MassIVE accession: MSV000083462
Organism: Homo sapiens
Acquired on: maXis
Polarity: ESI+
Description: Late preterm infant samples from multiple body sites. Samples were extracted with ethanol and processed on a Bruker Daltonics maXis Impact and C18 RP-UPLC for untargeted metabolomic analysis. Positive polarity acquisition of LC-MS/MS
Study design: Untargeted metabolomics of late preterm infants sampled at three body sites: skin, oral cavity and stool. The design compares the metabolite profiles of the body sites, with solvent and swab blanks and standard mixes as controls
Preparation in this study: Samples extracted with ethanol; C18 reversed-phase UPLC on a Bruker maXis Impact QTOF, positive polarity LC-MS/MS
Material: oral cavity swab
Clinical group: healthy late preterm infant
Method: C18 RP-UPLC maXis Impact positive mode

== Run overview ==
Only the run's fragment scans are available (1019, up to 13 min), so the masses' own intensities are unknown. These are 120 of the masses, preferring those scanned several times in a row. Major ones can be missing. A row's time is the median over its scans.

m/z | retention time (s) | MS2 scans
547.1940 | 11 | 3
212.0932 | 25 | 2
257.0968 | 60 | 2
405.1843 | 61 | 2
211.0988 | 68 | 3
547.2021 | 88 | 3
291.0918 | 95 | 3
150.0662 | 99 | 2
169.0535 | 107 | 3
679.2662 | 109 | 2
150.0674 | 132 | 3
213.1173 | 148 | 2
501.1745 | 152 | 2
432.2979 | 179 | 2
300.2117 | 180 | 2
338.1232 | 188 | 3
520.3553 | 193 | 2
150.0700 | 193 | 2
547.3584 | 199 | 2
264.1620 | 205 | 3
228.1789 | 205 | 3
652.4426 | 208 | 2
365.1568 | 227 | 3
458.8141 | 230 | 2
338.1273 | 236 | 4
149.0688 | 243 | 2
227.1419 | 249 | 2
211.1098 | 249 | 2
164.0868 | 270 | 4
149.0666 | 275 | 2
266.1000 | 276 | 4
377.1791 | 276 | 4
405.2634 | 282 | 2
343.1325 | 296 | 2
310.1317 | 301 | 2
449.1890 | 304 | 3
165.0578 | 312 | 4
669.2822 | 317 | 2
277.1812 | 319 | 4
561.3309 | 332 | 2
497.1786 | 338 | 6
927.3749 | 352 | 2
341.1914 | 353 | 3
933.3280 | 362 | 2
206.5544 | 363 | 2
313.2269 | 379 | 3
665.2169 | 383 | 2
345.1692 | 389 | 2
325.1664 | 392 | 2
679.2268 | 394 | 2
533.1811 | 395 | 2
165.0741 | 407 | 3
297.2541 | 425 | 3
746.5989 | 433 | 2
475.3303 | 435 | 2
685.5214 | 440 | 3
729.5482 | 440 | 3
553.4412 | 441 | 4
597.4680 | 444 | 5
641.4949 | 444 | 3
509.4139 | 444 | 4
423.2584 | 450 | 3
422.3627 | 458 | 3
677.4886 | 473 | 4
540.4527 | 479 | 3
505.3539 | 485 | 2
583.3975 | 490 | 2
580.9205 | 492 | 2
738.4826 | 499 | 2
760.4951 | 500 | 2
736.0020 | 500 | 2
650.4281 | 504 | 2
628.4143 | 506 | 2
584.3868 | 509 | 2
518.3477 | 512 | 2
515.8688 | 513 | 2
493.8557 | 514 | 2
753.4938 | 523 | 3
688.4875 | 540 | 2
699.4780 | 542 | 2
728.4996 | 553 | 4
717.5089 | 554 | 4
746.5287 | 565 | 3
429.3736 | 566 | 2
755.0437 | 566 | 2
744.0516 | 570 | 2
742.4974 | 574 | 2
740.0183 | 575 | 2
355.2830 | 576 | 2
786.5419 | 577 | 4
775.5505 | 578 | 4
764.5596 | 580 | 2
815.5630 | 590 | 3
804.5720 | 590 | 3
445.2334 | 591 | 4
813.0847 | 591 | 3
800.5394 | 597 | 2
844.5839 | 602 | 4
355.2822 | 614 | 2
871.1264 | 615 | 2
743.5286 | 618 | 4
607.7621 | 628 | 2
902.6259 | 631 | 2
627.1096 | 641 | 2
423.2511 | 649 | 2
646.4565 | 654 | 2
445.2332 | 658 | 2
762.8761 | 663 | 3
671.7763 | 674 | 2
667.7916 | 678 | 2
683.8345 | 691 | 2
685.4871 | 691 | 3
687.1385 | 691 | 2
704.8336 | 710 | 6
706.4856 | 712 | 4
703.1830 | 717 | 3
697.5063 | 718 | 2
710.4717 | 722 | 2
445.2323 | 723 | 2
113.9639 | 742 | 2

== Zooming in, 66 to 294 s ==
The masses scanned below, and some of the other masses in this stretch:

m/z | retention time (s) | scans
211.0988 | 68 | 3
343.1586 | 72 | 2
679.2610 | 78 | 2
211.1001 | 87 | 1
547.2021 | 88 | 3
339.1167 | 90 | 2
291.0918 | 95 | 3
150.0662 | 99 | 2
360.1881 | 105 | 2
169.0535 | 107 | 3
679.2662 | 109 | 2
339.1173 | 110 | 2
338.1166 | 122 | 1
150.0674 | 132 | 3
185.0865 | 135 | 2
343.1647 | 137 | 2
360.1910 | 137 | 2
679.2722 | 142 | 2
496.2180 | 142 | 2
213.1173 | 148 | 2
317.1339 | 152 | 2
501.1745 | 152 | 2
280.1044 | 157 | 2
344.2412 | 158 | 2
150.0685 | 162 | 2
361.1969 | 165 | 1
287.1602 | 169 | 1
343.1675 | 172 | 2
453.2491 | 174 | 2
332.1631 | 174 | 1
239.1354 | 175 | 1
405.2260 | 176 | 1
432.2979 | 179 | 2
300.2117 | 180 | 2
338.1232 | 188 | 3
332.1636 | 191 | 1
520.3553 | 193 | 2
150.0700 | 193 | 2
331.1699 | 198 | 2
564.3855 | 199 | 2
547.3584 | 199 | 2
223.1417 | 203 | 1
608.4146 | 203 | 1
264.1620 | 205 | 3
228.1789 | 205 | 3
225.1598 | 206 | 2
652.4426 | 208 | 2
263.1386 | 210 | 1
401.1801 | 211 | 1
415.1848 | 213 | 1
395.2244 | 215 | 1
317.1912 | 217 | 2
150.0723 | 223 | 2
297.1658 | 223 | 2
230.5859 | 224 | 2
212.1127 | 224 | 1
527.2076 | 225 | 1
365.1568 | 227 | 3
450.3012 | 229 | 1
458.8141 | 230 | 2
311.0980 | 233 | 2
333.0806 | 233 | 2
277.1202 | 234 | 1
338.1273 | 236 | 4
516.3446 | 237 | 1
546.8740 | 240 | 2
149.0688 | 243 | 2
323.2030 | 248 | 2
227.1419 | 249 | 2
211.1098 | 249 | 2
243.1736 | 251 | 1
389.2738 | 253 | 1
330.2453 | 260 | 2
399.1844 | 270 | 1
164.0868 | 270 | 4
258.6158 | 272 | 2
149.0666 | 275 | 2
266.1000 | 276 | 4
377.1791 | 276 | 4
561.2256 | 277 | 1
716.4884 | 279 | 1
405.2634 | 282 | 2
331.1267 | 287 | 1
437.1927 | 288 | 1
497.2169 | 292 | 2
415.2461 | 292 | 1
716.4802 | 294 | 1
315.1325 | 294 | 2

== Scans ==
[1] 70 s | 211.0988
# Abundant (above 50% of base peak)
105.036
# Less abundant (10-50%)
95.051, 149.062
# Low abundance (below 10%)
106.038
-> Best ion formula, uncertain: C11H15O4+. This scan alone may not settle the call. Much of the strong signal is not assigned to this ion.

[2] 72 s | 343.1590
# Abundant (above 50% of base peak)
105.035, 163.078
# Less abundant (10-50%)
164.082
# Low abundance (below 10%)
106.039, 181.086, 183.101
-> Tentatively Di(propylene glycol) dibenzoate, CC(COCC(C)OC(=O)c1ccccc1)OC(=O)c1ccccc1 (C20H22O5, [M+H]+). Estimated probability 0.60. Likely class: Benzene and substituted derivatives.
Chance of each structure for C20H22O5 [M+H]+: Di(propylene glycol) dibenzoate, CC(COCC(C)OC(=O)c1ccccc1)OC(=O)c1ccccc1 (60%) | 2-(2-benzoyloxypropoxy)propyl benzoate, CC(COC(=O)c1ccccc1)OCC(C)OC(=O)c1ccccc1 (11%) | 3-(3-benzoyloxypropoxy)propyl benzoate, O=C(OCCCOCCCOC(=O)c1ccccc1)c1ccccc1 (10%) | 2-(1-benzoyloxypropan-2-yloxy)propyl benzoate, CC(COC(=O)c1ccccc1)OC(C)COC(=O)c1ccccc1 (9%) | not listed (10%)
Fragment ions: 183.101 = C10H15O3+ | 181.086 = C10H13O3+ | 105.035 = C7H5O+

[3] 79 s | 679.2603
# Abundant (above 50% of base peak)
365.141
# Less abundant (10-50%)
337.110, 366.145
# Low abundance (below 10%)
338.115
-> Candidate ion formulas, none certain: C33H43O15+ 0.44.

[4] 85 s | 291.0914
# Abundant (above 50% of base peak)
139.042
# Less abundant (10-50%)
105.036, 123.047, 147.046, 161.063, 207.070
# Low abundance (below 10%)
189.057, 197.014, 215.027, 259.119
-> Candidate ion formulas, none certain: C13H15N4O2S+ 0.45.

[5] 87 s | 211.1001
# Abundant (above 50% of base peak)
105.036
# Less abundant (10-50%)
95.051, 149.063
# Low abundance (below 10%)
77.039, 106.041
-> Candidate ion formulas, none certain: C8H19O4S+ 0.32. Small ions: 95.051 C6H7O+.

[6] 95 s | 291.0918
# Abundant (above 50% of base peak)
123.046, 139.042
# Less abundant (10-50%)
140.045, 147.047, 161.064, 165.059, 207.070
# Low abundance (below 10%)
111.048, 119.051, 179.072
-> Candidate ion formulas, none certain: C13H15N4O2S+ 0.40.

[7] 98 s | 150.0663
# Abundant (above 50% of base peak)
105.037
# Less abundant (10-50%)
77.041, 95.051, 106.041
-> Likely formula C7H7N3O ([M+H]+, ion C7H8N3O+). Much of the strong signal is not assigned to this ion.

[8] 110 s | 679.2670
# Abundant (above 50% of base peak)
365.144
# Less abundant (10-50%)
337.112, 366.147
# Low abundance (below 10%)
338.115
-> Candidate ion formulas, none certain: C33H43O15+ 0.11.

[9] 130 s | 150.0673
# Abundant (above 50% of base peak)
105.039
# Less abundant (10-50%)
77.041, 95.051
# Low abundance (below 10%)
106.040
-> Likely formula C7H7N3O ([M+H]+, ion C7H8N3O+). Much of the strong signal is not assigned to this ion.

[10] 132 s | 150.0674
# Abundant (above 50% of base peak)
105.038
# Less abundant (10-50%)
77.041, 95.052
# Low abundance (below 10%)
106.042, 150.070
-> Likely formula C7H7N3O ([M+H]+, ion C7H8N3O+). Much of the strong signal is not assigned to this ion.

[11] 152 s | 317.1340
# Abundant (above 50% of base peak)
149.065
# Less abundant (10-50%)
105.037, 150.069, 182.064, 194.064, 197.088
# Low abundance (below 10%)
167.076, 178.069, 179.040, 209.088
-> Candidate ion formulas, none certain: C17H21N2O2S+ 0.11.

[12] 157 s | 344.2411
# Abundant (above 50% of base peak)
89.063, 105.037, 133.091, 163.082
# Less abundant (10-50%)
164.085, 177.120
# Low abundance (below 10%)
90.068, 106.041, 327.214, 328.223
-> Best ion formula, uncertain: C18H34NO5+. The call may need more than this one scan. Much of the strong signal is not assigned to this ion.

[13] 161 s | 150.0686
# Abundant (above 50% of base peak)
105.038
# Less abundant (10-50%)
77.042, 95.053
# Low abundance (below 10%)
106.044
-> Candidate ion formulas, none certain: C4H12N3OS+ 0.09.

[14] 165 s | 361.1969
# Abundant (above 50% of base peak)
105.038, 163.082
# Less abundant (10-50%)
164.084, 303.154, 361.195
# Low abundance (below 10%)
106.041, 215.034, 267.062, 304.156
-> Best ion formula, uncertain: C19H26N3O4+. What was isolated is the M+1 isotope of that ion.

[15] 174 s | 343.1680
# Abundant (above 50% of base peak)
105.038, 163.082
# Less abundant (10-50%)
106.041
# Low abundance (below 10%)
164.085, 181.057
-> Best ion formula, uncertain: C19H23N2O4+. This scan alone may not settle the call.

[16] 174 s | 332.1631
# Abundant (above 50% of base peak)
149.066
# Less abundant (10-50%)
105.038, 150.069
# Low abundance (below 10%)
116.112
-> Best ion formula, uncertain: C16H27ClNO4+. This scan alone may not settle the call. Much of the strong signal is not assigned to this ion.

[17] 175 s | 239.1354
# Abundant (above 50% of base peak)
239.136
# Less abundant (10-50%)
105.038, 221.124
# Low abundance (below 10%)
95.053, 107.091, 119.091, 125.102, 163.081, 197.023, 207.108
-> Mass differences fit H2O to 221.124, CH4O to 207.108.

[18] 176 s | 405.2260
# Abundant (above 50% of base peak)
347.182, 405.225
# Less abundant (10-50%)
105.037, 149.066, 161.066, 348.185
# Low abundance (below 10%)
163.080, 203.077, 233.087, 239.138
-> Best ion formula, uncertain: C18H33N2O8+. This scan alone may not settle the call. Estimated probability 0.61.
Fragment ions: 405.225 = C18H33N2O8+ (precursor) | 347.182 = C15H27N2O7+ loss of C3H6O | 239.138 = C12H19N2O3+

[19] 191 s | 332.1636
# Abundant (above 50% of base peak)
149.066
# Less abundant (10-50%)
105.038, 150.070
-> Composition C16H27ClNO4+; not identified further. This scan alone may not settle the call. Much of the strong signal is not assigned to this ion.

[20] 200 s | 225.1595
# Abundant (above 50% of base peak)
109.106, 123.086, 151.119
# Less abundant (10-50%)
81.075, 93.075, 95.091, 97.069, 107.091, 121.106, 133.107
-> Best ion formula, uncertain: C12H21N2O2+. The call may need more than this one scan. Much of the strong signal is not assigned to this ion.

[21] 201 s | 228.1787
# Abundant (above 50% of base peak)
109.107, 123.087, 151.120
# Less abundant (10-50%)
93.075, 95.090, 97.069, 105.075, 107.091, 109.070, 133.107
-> No confident match or formula.

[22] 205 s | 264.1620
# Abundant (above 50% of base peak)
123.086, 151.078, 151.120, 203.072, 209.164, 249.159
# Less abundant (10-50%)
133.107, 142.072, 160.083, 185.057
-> Not annotated.

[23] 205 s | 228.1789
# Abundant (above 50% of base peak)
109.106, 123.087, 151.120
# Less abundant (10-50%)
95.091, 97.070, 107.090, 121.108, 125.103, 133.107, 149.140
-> Small ions: 149.140 C5H17N4O+.

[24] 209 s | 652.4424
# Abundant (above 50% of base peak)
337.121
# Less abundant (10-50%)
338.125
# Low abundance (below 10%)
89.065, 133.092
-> Candidate ion formulas, none certain: C33H66NO9S+ 0.11.

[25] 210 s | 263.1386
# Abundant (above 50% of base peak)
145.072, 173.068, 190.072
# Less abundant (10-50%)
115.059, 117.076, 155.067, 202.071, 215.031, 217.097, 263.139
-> Mass differences fit C2H6O to 217.097.

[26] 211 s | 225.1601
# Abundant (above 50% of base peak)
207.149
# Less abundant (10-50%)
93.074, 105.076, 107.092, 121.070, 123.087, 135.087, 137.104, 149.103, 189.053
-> Best ion formula, uncertain: C12H21N2O2+. The call may need more than this one scan. Much of the strong signal is not assigned to this ion.

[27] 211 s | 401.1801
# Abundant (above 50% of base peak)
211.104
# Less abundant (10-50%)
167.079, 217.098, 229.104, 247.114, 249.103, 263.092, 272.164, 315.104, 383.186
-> Best ion formula, uncertain: C19H29O9+. The call may need more than this one scan. Much of the strong signal is not assigned to this ion.

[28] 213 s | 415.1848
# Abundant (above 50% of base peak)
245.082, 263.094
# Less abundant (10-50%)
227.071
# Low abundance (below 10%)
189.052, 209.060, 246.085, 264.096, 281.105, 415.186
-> Candidate ion formulas, none certain: C22H27N2O6+ 0.12.

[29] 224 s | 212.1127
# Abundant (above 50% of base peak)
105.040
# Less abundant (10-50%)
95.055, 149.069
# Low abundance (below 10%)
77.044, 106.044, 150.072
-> Candidate ion formulas, none certain: C7H18NO6+ 0.17.

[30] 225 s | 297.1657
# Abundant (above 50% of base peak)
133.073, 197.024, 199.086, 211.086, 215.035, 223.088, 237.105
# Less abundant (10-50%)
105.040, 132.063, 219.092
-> No confident match or formula.

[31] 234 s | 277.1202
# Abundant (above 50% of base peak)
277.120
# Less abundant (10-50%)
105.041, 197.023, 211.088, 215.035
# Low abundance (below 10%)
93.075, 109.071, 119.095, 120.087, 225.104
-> Candidate ion formulas, none certain: C14H17N2O4+ 0.09.

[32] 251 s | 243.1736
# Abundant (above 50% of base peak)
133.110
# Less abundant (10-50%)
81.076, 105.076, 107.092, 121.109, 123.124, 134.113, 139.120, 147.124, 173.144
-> Unknown.

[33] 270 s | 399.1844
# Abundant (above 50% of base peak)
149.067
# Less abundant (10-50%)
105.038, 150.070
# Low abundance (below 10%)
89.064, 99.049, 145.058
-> Best ion formula, uncertain: C23H27O6+. This scan alone may not settle the call. Much of the strong signal is not assigned to this ion.

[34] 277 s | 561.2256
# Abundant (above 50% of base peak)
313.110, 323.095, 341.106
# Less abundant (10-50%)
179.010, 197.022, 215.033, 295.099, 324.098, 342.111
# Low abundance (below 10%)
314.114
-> Candidate ion formulas, none certain: C31H33N2O8+ 0.14.

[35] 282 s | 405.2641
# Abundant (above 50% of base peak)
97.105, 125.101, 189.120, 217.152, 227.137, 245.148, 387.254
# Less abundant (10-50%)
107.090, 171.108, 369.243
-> Composition C24H37O5+; not identified further. This scan alone may not settle the call. Much of the strong signal is not assigned to this ion.

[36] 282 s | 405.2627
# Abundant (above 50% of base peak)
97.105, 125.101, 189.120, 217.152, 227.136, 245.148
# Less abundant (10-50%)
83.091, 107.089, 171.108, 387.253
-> Composition C24H37O5+; not identified further. This scan alone may not settle the call. Much of the strong signal is not assigned to this ion.

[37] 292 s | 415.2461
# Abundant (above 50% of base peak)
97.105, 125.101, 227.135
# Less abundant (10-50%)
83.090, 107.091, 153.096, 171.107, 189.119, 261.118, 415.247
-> Best ion formula, uncertain: C23H36NaO5+. Another ion of the same compound would help confirm this. Much of the strong signal is not assigned to this ion.

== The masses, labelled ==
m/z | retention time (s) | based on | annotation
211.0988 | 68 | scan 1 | tentatively C11H15O4+ (the spectrum may be mixed)
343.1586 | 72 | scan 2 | tentatively Di(propylene glycol) dibenzoate, C20H22O5 [M+H]+, usually a lab contaminant
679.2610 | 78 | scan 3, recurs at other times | unlabelled (perhaps background, or a peak's tail)
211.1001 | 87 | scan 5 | unlabelled
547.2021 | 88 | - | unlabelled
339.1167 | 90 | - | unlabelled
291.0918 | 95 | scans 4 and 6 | unlabelled
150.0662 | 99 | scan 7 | probably C7H7N3O [M+H]+ (the spectrum may be mixed)
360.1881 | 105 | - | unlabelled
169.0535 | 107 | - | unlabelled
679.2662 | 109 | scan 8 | unlabelled
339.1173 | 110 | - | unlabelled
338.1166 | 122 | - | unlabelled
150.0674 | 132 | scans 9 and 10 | probably C7H7N3O [M+H]+ (the spectrum may be mixed)
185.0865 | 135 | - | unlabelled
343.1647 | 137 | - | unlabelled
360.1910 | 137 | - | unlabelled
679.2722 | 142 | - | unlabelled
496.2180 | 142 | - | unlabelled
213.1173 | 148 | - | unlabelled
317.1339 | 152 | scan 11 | unlabelled
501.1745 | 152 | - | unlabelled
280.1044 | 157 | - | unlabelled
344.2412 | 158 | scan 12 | tentatively C18H34NO5+ (the spectrum may be mixed)
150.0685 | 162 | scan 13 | unlabelled
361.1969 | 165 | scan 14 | perhaps an isotope peak of C19H26N3O4+
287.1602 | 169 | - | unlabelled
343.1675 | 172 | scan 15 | tentatively C19H23N2O4+
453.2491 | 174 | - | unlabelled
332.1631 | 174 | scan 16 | tentatively C16H27ClNO4+ (the spectrum may be mixed)
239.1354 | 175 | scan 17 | unlabelled
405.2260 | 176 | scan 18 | tentatively C18H33N2O8+
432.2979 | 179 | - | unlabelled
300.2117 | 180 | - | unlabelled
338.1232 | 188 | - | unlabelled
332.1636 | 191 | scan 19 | probably C16H27ClNO4+ (the spectrum may be mixed)
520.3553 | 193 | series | likely a PEG-type polymer or detergent, in a series with steps of C2H4O
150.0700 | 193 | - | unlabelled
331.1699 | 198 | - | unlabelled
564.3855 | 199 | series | likely a PEG-type polymer or detergent, in a series with steps of C2H4O
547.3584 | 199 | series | likely a PEG-type polymer or detergent, in a series with steps of C2H4O
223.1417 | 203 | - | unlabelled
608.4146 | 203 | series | likely a PEG-type polymer or detergent, in a series with steps of C2H4O
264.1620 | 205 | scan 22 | unlabelled
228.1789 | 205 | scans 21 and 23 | unlabelled
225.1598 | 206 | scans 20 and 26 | tentatively C12H21N2O2+ (the spectrum may be mixed)
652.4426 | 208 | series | likely a PEG-type polymer or detergent, in a series with steps of C2H4O
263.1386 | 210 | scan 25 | unlabelled
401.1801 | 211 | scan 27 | tentatively C19H29O9+ (the spectrum may be mixed)
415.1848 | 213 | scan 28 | unlabelled
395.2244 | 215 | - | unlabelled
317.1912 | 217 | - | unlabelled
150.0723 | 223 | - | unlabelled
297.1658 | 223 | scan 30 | unlabelled
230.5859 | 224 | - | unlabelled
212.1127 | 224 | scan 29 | unlabelled
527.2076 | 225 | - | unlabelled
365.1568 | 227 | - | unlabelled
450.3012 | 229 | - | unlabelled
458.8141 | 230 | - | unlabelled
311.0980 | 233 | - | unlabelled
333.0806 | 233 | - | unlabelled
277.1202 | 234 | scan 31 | unlabelled
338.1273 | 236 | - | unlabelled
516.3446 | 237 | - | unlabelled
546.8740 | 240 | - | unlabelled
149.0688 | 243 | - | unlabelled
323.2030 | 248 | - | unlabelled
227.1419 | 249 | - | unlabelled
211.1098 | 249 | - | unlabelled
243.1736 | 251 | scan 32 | unlabelled
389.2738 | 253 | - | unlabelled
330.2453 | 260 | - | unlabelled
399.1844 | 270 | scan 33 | tentatively C23H27O6+ (the spectrum may be mixed)
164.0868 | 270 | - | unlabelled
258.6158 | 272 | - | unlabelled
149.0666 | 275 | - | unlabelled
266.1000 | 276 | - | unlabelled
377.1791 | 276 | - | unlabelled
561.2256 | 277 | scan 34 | unlabelled
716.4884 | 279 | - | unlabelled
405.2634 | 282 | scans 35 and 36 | probably C24H37O5+ (the spectrum may be mixed)
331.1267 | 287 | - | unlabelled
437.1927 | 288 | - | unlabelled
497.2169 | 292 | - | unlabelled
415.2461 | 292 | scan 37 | tentatively C23H36NaO5+ (the spectrum may be mixed)
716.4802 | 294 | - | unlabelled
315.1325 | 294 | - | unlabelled